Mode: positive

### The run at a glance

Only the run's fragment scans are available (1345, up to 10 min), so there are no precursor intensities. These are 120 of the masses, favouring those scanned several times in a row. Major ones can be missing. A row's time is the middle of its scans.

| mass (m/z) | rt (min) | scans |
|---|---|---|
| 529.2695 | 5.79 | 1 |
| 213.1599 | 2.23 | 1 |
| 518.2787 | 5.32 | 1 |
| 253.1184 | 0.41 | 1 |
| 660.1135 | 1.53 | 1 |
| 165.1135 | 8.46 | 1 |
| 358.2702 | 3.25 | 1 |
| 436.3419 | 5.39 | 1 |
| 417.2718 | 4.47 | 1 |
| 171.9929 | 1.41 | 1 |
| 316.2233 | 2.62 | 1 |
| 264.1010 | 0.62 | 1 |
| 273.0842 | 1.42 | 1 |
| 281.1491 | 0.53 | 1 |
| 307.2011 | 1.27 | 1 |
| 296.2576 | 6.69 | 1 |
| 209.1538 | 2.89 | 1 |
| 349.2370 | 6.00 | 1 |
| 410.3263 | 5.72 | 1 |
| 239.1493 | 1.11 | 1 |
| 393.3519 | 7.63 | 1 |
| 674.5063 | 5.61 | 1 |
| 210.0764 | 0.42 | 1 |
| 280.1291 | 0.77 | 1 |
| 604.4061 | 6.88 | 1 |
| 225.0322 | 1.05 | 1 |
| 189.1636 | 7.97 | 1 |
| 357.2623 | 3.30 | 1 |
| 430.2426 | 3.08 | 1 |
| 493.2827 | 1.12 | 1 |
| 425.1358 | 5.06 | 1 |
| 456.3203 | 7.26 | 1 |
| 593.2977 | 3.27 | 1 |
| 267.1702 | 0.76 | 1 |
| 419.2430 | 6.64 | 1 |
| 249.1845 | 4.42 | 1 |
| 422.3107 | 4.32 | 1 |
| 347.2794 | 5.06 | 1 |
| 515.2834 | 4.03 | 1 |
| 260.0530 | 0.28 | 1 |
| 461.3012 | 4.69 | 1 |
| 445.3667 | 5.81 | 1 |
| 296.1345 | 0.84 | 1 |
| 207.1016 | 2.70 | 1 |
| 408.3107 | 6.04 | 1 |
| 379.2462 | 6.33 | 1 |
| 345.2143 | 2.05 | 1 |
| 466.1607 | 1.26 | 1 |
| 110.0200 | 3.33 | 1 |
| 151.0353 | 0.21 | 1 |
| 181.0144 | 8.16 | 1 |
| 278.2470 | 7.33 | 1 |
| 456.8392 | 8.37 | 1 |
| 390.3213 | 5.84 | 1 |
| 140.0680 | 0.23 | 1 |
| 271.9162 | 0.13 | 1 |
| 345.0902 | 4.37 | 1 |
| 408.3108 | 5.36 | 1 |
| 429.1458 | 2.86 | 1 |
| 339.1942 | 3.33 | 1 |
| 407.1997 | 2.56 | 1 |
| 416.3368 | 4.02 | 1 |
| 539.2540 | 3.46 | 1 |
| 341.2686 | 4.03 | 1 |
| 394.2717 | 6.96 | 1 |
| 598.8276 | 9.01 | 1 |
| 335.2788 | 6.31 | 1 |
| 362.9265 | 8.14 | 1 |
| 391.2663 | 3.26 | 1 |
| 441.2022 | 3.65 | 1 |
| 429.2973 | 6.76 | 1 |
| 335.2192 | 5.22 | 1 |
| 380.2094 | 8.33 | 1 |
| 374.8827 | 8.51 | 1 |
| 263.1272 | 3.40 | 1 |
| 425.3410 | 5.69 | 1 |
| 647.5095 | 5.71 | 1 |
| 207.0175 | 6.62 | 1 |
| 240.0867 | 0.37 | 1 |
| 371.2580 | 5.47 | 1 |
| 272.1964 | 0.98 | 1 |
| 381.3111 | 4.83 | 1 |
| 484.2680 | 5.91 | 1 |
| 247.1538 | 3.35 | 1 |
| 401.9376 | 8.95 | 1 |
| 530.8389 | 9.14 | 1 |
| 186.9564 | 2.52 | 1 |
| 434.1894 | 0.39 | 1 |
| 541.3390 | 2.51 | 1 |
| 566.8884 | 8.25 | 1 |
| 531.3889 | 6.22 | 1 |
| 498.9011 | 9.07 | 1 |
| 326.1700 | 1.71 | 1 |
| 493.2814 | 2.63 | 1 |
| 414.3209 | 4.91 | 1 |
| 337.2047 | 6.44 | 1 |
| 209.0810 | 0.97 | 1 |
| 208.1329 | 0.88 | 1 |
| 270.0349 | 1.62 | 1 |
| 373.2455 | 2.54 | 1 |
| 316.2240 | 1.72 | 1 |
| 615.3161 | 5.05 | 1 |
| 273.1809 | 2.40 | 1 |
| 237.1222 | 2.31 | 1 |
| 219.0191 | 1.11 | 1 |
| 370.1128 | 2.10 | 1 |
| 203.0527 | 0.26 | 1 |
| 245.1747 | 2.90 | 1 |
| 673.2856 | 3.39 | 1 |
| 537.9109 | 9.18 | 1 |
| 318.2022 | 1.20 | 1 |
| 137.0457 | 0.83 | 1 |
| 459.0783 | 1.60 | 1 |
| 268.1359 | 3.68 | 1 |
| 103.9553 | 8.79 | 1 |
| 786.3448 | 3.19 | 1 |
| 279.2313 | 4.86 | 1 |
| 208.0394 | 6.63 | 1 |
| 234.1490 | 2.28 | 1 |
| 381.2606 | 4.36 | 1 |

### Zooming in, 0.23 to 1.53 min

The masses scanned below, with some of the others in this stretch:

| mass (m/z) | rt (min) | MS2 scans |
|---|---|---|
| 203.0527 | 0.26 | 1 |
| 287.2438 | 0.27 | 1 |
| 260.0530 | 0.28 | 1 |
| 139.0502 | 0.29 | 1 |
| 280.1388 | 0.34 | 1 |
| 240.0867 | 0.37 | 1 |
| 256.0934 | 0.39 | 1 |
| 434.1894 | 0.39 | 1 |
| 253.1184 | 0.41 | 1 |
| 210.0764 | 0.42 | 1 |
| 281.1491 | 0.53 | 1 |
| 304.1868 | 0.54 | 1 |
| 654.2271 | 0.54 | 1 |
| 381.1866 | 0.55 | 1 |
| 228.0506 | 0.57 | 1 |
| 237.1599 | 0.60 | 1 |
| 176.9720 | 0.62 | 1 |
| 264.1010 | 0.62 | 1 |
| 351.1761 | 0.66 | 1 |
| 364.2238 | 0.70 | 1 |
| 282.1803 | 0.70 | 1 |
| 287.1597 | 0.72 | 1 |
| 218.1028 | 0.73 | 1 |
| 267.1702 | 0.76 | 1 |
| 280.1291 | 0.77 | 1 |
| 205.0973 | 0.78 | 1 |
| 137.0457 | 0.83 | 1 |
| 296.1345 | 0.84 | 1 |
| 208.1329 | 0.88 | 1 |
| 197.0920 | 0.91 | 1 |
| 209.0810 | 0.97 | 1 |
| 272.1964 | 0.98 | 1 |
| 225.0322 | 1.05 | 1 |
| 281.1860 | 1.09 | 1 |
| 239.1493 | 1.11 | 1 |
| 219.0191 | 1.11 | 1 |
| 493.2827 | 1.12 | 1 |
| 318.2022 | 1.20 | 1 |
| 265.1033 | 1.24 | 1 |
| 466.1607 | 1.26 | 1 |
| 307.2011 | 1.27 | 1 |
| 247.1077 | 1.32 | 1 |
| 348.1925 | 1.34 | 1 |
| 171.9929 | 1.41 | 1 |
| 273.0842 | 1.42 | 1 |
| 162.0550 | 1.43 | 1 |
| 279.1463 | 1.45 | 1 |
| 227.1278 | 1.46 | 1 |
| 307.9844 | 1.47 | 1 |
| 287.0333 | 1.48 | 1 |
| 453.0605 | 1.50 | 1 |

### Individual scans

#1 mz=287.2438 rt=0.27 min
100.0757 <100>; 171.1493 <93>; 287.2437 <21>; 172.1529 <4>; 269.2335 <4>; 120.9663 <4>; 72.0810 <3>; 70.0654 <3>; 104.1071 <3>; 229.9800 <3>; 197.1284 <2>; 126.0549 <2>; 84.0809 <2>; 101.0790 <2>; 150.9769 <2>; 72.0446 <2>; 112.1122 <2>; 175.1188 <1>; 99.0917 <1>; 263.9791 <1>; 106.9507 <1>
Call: Likely N1,N12-Diacetylspermine, CC(=O)NCCCNCCCCNCCCNC(C)=O (C14H30N4O2, [M+H]+). Class: Carboximidic acids and derivatives.
Possible structures for C14H30N4O2 [M+H]+ (probability):
  N1,N12-Diacetylspermine, CC(=O)NCCCNCCCCNCCCNC(C)=O: 0.73
  none of these: 0.27
Peaks:
  100.0757 C5H10NO+ (*CCCNC(C)=O)
  171.1493 C9H19N2O+ (*CCCCNCCCNC(C)=O)
  269.2335 C14H29N4O+ loss of H2O
  287.2437 C14H31N4O2+ precursor

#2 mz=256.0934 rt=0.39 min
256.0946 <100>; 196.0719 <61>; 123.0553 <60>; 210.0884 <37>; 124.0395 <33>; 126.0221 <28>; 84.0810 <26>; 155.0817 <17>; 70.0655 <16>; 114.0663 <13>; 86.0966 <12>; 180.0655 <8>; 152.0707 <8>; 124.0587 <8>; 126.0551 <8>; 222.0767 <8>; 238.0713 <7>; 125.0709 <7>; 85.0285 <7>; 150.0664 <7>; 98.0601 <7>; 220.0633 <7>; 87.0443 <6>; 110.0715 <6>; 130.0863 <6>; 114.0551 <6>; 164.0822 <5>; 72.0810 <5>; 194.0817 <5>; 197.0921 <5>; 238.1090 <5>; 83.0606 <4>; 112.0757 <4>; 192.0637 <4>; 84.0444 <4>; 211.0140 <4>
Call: Ranked ion formulas (unconfirmed): C10H14N3O5+ 0.52. Top candidate: [M+H]+ of C10H13N3O5. Under C10H14N3O5+: fragment formulas: 210.0884 C9H12N3O3+, 197.0921 C9H13N2O3+, 196.0719 C8H10N3O3+, 180.0655 C9H10NO3+, 164.0822 C8H10N3O+, 155.0817 C7H11N2O2+, 152.0707 C8H10NO2+, 150.0664 C7H8N3O+, 130.0863 C6H12NO2+, 126.0551 C6H8NO2+, 125.0709 C6H9N2O+, 124.0395 C6H6NO2+, 123.0553 C6H7N2O+, 114.0663 C4H8N3O+, 114.0551 C5H8NO2+, 112.0757 C6H10NO+, 110.0715 C5H8N3+, 98.0601 C5H8NO+, 87.0443 C4H7O2+, 85.0285 C4H5O2+, 84.0810 C5H10N+, 84.0444 C4H6NO+, 83.0606 C4H7N2+, 72.0810 C4H10N+, 70.0655 C4H8N+. Mass differences fit CH2O2 to 210.0884, C2H4O2 to 196.0719.

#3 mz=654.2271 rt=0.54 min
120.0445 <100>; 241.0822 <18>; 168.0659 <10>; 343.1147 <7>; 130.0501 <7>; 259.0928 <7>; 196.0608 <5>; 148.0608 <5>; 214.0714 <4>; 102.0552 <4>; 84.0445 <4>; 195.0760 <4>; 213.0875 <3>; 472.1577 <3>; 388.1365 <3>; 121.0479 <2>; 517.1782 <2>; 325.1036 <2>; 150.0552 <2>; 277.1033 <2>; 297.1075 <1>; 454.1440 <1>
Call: The ion is C27H36N5O14+. Class: Carboxylic acids and derivatives.
Peaks:
  84.0445 C4H6NO+
  102.0552 C4H8NO2+
  120.0445 C7H6NO+
  130.0501 C5H8NO3+
  148.0608 C5H10NO4+
  168.0659 C8H10NO3+
  196.0608 C9H10NO4+
  214.0714 C9H12NO5+
  241.0822 C10H13N2O5+
  259.0928 C10H15N2O6+
  343.1147 C14H19N2O8+

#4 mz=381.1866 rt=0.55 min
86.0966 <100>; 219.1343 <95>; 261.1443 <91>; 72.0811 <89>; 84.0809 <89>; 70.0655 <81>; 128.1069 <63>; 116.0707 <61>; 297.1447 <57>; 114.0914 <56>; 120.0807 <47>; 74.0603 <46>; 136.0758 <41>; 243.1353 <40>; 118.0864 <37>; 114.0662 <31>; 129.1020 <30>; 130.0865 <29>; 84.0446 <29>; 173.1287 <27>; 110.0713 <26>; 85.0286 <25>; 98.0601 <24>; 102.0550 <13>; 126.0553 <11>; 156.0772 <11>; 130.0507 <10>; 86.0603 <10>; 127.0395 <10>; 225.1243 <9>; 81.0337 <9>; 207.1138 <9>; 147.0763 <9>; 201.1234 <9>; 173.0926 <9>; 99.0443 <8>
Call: C15H29N2O9+; most likely C15H28N2O9 as [M+H]+. No structure assigned.
Peaks:
  70.0655 C4H8N+
  72.0811 C4H10N+
  74.0603 C3H8NO+
  81.0337 C5H5O+
  84.0446 C4H6NO+
  84.0809 C5H10N+
  85.0286 C4H5O2+
  86.0603 C4H8NO+
  86.0966 C5H12N+
  98.0601 C5H8NO+
  99.0443 C5H7O2+
  102.0550 C4H8NO2+
  114.0914 C6H12NO+
  116.0707 C5H10NO2+
  118.0864 C5H12NO2+
  120.0807 C8H10N+
  126.0553 C6H8NO2+
  127.0395 C6H7O3+
  128.1069 C7H14NO+
  129.1020 C6H13N2O+
  130.0507 C5H8NO3+
  130.0865 C6H12NO2+
  136.0758 C8H10NO+
  147.0763 C5H11N2O3+
  173.0926 C7H13N2O3+
  173.1287 C8H17N2O2+
  201.1234 C9H17N2O3+
  207.1138 C11H15N2O2+
  219.1343 C9H19N2O4+
  261.1443 C11H21N2O5+
  297.1447 C14H21N2O5+

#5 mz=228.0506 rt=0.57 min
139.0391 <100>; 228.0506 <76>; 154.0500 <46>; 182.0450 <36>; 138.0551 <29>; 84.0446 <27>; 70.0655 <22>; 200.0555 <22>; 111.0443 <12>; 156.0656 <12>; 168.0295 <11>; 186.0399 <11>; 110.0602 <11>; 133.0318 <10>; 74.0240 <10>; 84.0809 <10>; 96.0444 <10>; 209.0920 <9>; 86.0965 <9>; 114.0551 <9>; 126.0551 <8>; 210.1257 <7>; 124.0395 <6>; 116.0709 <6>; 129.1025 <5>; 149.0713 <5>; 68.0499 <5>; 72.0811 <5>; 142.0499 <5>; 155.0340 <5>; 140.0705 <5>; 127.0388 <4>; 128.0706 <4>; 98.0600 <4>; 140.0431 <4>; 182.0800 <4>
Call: C9H10NO6+; most likely C9H9NO6 as [M+H]+. No structure assigned.
Peaks:
  68.0499 C4H6N+
  74.0240 C2H4NO2+
  84.0446 C4H6NO+
  96.0444 C5H6NO+
  98.0600 C5H8NO+
  110.0602 C6H8NO+
  111.0443 C6H7O2+
  114.0551 C5H8NO2+
  124.0395 C6H6NO2+
  126.0551 C6H8NO2+
  127.0388 C6H7O3+
  128.0706 C6H10NO2+ loss of C3O4
  138.0551 C7H8NO2+ loss of C2H2O4
  139.0391 C7H7O3+ loss of C2H3NO3
  140.0705 C7H10NO2+ loss of C2O4
  142.0499 C6H8NO3+ loss of C3H2O3
  154.0500 C7H8NO3+ loss of C2H2O3
  155.0340 C7H7O4+ loss of C2H3NO2
  156.0656 C7H10NO3+ loss of C2O3
  168.0295 C7H6NO4+ loss of C2H4O2
  182.0450 C8H8NO4+ loss of CH2O2
  186.0399 C7H8NO5+ loss of C2H2O
  200.0555 C8H10NO5+ loss of CO
  228.0506 C9H10NO6+ precursor

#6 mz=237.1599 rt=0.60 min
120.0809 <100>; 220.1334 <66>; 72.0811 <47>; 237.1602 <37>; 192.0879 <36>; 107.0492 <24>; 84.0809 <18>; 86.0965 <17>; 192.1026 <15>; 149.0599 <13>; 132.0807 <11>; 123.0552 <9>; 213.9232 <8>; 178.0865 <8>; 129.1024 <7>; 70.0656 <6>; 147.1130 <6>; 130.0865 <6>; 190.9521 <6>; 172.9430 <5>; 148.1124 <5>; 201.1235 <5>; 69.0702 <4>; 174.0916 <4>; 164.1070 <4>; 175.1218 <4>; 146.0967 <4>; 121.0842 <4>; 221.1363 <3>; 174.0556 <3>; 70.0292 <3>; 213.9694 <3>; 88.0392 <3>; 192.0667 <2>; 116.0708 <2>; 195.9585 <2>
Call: The ion is C13H21N2O2+.
Peaks:
  69.0702 C5H9+
  70.0656 C4H8N+
  72.0811 C4H10N+
  84.0809 C5H10N+
  86.0965 C5H12N+
  107.0492 C7H7O+
  120.0809 C8H10N+
  123.0552 C6H7N2O+
  129.1024 C6H13N2O+
  130.0865 C6H12NO2+
  132.0807 C9H10N+
  147.1130 C6H15N2O2+ loss of C7H6
  148.1124 C10H14N+ loss of C3H7NO2
  149.0599 C9H9O2+ loss of C4H12N2
  178.0865 C10H12NO2+ loss of C3H9N
  192.1026 C11H14NO2+ loss of C2H7N
  220.1334 C13H18NO2+ loss of NH3
  237.1602 C13H21N2O2+ precursor

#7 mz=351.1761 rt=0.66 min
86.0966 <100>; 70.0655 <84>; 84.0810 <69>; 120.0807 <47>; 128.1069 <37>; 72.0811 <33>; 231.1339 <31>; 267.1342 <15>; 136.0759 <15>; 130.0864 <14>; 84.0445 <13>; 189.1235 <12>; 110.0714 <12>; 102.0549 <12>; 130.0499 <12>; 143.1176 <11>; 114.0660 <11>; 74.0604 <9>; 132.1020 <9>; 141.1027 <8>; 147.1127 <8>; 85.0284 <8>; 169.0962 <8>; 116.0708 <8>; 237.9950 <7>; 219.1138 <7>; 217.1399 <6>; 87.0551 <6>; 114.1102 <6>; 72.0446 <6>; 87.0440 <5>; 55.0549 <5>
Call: C14H27N2O8+; most likely C14H26N2O8 as [M+H]+. No structure assigned. Class: Carboxylic acids and derivatives.
Peaks:
  55.0549 C4H7+
  70.0655 C4H8N+
  72.0446 C3H6NO+
  72.0811 C4H10N+
  74.0604 C3H8NO+
  84.0445 C4H6NO+
  84.0810 C5H10N+
  85.0284 C4H5O2+
  86.0966 C5H12N+
  87.0440 C4H7O2+
  87.0551 C3H7N2O+
  102.0549 C4H8NO2+
  116.0708 C5H10NO2+
  120.0807 C8H10N+
  128.1069 C7H14NO+
  130.0499 C5H8NO3+
  130.0864 C6H12NO2+
  132.1020 C6H14NO2+
  136.0759 C8H10NO+
  141.1027 C7H13N2O+
  143.1176 C7H15N2O+
  147.1127 C6H15N2O2+
  189.1235 C8H17N2O3+
  219.1138 C12H15N2O2+
  231.1339 C10H19N2O4+
  267.1342 C13H19N2O4+

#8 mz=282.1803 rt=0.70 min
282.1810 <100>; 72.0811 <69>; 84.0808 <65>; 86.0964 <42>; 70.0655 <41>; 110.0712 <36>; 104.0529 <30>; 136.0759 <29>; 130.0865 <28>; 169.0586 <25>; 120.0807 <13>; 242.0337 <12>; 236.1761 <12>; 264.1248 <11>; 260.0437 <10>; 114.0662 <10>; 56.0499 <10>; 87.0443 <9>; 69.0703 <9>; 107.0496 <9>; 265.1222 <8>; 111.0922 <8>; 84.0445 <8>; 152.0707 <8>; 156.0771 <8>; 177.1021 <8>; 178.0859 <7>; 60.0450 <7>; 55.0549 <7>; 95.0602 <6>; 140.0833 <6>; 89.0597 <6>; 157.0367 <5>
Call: Ranked ion formulas (unconfirmed): C14H24N3O3+ 0.56. Top candidate: [M+H]+ of C14H23N3O3. Under C14H24N3O3+: peaks explained: 236.1761 C13H22N3O+, 178.0859 C10H12NO2+, 177.1021 C10H13N2O+, 156.0771 C6H10N3O2+, 152.0707 C8H10NO2+, 136.0759 C8H10NO+, 130.0865 C6H12NO2+, 120.0807 C8H10N+, 114.0662 C4H8N3O+, 111.0922 C6H11N2+, 110.0712 C5H8N3+, 107.0496 C7H7O+, 95.0602 C5H7N2+, 87.0443 C4H7O2+, 86.0964 C5H12N+, 84.0808 C5H10N+, 84.0445 C4H6NO+, 72.0811 C4H10N+, 70.0655 C4H8N+, 69.0703 C5H9+, 60.0450 C2H6NO+, 56.0499 C3H6N+, 55.0549 C4H7+. Mass differences fit CH2O2 to 236.1761.

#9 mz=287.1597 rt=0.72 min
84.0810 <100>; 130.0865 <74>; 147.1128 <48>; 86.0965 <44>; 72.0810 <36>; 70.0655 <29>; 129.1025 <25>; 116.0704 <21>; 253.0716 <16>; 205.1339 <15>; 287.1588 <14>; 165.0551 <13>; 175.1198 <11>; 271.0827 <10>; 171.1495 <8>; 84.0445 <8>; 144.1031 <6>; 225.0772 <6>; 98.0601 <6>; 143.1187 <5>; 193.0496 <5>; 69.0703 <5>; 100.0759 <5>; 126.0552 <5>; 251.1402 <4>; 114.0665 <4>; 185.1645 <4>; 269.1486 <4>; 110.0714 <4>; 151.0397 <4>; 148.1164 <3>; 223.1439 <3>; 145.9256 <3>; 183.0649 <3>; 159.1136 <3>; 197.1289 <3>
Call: C13H23N2O5+; most likely C13H22N2O5 as [M+H]+. No structure assigned. Class: Carboxylic acids and derivatives.
Peaks:
  69.0703 C5H9+
  70.0655 C4H8N+
  72.0810 C4H10N+
  84.0445 C4H6NO+
  84.0810 C5H10N+
  86.0965 C5H12N+
  98.0601 C5H8NO+
  100.0759 C5H10NO+
  116.0704 C5H10NO2+
  126.0552 C6H8NO2+
  129.1025 C6H13N2O+
  130.0865 C6H12NO2+
  143.1187 C7H15N2O+
  147.1128 C6H15N2O2+
  171.1495 C9H19N2O+
  185.1645 C10H21N2O+
  205.1339 C12H17N2O+
  251.1402 C13H19N2O3+ loss of 2 H2O
  269.1486 C13H21N2O4+ loss of H2O
  287.1588 C13H23N2O5+ precursor

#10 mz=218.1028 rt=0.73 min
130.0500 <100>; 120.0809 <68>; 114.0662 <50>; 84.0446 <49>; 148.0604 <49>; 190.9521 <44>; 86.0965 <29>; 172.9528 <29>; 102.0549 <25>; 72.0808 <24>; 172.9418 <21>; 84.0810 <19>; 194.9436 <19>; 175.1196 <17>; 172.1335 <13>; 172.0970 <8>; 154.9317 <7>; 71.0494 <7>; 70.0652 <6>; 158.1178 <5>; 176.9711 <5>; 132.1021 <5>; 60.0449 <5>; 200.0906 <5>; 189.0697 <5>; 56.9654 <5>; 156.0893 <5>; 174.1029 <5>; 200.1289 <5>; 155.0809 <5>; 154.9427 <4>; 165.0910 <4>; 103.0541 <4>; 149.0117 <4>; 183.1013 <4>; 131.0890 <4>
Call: C9H16NO5+; most likely C9H15NO5 as [M+H]+. No structure assigned. Class: Carboxylic acids and derivatives.
Possible structures for C9H15NO5 [M+H]+ (probability):
  2-(butanoylamino)pentanedioic acid, CCCC(=O)NC(CCC(=O)O)C(=O)O: 0.18
  none of these: 0.82
Peaks:
  60.0449 C2H6NO+
  70.0652 C4H8N+
  71.0494 C4H7O+
  72.0808 C4H10N+
  84.0446 C4H6NO+
  84.0810 C5H10N+
  86.0965 C5H12N+
  102.0549 C4H8NO2+
  120.0809 C8H10N+
  130.0500 C5H8NO3+ loss of C4H8O2
  132.1021 C6H14NO2+ loss of C3H2O3
  148.0604 C5H10NO4+ loss of C4H6O
  172.0970 C8H14NO3+ loss of CH2O2

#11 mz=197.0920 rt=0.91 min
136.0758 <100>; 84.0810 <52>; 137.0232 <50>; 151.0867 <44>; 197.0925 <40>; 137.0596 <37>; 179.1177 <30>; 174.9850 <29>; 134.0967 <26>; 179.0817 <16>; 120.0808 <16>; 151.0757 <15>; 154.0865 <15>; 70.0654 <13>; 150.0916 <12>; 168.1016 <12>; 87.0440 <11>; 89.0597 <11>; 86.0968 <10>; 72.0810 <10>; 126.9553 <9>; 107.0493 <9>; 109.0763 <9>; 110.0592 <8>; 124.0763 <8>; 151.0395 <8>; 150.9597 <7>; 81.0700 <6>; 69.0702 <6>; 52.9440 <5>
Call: The ion is C9H13N2O3+.
Peaks:
  69.0702 C5H9+
  70.0654 C4H8N+
  72.0810 C4H10N+
  81.0700 C6H9+
  84.0810 C5H10N+
  87.0440 C4H7O2+
  89.0597 C4H9O2+
  107.0493 C7H7O+ loss of C2H6N2O2
  109.0763 C6H9N2+ loss of C3H4O3
  110.0592 C6H8NO+ loss of C3H5NO2
  120.0808 C8H10N+ loss of CH3NO3
  124.0763 C7H10NO+ loss of C2H3NO2
  136.0758 C8H10NO+ loss of CH3NO2
  137.0232 C7H5O3+ loss of C2H8N2
  137.0596 C8H9O2+ loss of CH4N2O
  151.0395 C8H7O3+ loss of CH6N2
  151.0867 C8H11N2O+ loss of CH2O2
  154.0865 C8H12NO2+ loss of HNCO
  179.0817 C9H11N2O2+ loss of H2O
  197.0925 C9H13N2O3+ precursor

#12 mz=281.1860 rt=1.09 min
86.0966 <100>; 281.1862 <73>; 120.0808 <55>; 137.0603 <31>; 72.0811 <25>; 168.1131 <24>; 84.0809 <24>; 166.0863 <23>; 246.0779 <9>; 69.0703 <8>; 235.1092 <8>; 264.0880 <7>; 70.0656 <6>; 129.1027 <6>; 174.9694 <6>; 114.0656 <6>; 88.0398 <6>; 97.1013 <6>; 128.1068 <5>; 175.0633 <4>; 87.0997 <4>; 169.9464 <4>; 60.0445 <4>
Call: Level 3: related to the [M+H]+ ion of H-Leu-Phe-OH, CC(C)CC(N)C(=O)NC(Cc1ccccc1)C(=O)O, with +H2 (+2.0157 Da). Likely C15H24N2O3, observed as [M+H]+. Treat the relationship as a lead only.
Peaks:
  60.0445 C2H6NO+
  69.0703 C5H9+
  70.0656 C4H8N+
  72.0811 C4H10N+
  84.0809 C5H10N+
  86.0966 C5H12N+
  88.0398 C3H6NO2+
  97.1013 C7H13+
  120.0808 C8H10N+
  129.1027 C6H13N2O+
  166.0863 C9H12NO2+
  281.1862 C15H25N2O3+ precursor

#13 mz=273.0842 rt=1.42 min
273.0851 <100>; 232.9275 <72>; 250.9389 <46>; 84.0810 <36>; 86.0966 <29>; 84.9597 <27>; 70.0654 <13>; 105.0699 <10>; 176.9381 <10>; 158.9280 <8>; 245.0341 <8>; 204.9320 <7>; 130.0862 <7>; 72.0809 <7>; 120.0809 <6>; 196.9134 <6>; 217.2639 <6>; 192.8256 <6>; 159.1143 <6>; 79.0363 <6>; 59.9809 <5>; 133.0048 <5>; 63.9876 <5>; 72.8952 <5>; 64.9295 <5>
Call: Likely inorganic or metal-containing ion. This scan alone may not settle the call.

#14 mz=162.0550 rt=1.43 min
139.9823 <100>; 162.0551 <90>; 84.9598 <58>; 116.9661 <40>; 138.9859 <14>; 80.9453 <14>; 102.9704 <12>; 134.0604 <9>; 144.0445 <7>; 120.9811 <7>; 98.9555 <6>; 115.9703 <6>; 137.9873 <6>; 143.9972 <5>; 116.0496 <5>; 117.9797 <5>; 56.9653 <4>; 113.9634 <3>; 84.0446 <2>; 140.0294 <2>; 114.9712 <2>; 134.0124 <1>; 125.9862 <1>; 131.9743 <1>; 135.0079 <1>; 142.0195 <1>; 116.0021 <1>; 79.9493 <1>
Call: The ion is C9H8NO2+. May be an in-source fragment. Much of the strong signal is not assigned to this ion.

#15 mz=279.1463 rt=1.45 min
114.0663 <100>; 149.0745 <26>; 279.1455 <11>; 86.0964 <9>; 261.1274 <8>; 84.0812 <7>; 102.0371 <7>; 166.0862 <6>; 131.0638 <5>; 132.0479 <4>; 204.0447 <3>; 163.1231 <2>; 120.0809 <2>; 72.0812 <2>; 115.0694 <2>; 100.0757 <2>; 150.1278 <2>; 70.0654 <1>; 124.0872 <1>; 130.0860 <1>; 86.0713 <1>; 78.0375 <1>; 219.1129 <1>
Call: Ion formula probably C13H19N4O3+.
Peaks:
  84.0812 C5H10N+
  86.0964 C5H12N+
  114.0663 C4H8N3O+
  166.0862 C9H12NO2+
  279.1455 C13H19N4O3+ precursor

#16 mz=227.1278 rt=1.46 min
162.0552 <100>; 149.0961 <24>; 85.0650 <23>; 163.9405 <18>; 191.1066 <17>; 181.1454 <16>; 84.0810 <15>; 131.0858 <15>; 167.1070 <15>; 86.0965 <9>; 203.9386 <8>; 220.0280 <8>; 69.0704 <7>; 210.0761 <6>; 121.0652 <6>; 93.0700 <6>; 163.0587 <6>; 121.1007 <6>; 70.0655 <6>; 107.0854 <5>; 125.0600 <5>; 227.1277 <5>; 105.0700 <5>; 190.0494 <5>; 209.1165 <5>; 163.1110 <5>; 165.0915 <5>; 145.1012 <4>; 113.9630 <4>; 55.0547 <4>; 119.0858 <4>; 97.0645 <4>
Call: Mass differences fit 2 H2O to 191.1066, C2H4O2 to 167.1070. Small ions: 149.0961 C10H13O+, 125.0600 C7H9O2+, 121.1007 C9H13+, 121.0652 C8H9O+, 107.0854 C8H11+, 105.0700 C8H9+, 93.0700 C7H9+, 86.0965 C5H12N+, 85.0650 C5H9O+, 84.0810 C5H10N+, 70.0655 C4H8N+, 69.0704 C5H9+. Possible markers: 84.0810 (lysine or pipecolate immonium).

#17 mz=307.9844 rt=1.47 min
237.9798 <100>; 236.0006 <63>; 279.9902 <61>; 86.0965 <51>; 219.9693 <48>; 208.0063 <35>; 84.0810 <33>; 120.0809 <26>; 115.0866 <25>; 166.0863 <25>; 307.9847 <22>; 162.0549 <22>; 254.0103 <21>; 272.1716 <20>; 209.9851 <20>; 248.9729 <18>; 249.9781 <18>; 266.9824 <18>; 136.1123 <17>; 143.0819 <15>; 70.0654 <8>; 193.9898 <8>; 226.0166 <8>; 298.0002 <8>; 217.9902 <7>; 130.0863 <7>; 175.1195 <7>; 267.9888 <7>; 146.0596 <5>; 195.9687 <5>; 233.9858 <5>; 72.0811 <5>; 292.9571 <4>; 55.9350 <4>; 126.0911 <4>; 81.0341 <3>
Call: Reads as iron adduct ion (FeC11H10NO6+).

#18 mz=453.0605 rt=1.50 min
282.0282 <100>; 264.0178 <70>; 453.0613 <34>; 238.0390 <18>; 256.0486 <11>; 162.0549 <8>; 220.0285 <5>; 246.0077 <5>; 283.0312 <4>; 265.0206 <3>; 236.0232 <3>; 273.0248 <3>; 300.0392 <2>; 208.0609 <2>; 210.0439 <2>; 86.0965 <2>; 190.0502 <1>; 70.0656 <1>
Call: Ranked ion formulas (unconfirmed): C18H17N2O10S+ 0.50. Top candidate: [M+H]+ of C18H16N2O10S. Under C18H17N2O10S+: peaks explained: 282.0282 C8H12NO8S+, 264.0178 C8H10NO7S+, 246.0077 C8H8NO6S+, 220.0285 C7H10NO5S+, 162.0549 C9H8NO2+.

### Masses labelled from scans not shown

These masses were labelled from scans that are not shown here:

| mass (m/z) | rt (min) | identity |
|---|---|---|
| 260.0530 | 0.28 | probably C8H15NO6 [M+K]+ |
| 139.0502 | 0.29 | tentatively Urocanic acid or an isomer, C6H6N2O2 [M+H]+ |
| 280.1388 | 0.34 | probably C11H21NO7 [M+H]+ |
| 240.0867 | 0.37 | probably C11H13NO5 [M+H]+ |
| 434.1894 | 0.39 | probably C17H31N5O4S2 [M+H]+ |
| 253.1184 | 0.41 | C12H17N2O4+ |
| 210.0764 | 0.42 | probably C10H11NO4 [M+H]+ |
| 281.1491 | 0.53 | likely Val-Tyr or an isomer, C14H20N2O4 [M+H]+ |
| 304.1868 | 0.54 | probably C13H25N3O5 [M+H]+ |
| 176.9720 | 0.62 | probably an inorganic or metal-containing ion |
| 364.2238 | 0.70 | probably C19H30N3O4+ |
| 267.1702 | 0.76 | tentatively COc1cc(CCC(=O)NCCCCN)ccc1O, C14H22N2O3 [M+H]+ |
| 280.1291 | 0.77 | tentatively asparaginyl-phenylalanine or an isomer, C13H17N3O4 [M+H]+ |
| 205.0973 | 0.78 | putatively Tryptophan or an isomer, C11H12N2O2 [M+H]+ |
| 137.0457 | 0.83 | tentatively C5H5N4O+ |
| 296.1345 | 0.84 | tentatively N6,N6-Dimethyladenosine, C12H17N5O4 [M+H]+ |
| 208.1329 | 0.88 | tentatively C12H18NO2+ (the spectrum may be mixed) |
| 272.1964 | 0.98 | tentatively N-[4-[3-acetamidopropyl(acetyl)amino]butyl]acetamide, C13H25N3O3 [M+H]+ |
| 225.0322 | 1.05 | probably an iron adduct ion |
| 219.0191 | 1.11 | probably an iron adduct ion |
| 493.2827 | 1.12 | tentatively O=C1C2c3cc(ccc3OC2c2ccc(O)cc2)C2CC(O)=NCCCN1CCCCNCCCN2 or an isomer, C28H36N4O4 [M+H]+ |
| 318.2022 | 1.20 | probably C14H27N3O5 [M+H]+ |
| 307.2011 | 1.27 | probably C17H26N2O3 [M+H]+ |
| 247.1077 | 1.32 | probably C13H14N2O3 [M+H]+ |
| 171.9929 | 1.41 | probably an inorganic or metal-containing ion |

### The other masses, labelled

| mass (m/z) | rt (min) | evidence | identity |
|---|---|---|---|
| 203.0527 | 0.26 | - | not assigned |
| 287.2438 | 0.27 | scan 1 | likely N1,N12-Diacetylspermine, C14H30N4O2 [M+H]+ |
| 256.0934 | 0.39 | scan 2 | not assigned |
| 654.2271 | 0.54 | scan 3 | C27H36N5O14+ |
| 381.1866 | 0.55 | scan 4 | probably C15H28N2O9 [M+H]+ |
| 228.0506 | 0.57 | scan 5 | probably C9H9NO6 [M+H]+ |
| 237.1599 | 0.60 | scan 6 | C13H21N2O2+ |
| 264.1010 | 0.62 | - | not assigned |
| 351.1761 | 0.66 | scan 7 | probably C14H26N2O8 [M+H]+ |
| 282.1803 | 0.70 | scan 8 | not assigned |
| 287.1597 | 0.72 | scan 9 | probably C13H22N2O5 [M+H]+ |
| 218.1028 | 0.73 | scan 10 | probably C9H15NO5 [M+H]+ |
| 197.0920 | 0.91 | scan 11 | C9H13N2O3+ |
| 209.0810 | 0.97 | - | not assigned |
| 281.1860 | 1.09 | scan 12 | probably C15H24N2O3 [M+H]+ |
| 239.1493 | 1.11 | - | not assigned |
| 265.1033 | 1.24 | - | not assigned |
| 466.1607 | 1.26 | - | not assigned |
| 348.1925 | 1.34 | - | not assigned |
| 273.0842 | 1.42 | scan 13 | probably an inorganic or metal-containing ion |
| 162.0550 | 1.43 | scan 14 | probably C9H8NO2+ (the spectrum may be mixed) |
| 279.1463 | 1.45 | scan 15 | tentatively C13H19N4O3+ |
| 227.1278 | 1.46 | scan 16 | not assigned |
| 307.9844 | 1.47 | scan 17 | probably an iron adduct ion |
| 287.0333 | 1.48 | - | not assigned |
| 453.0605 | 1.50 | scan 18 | not assigned |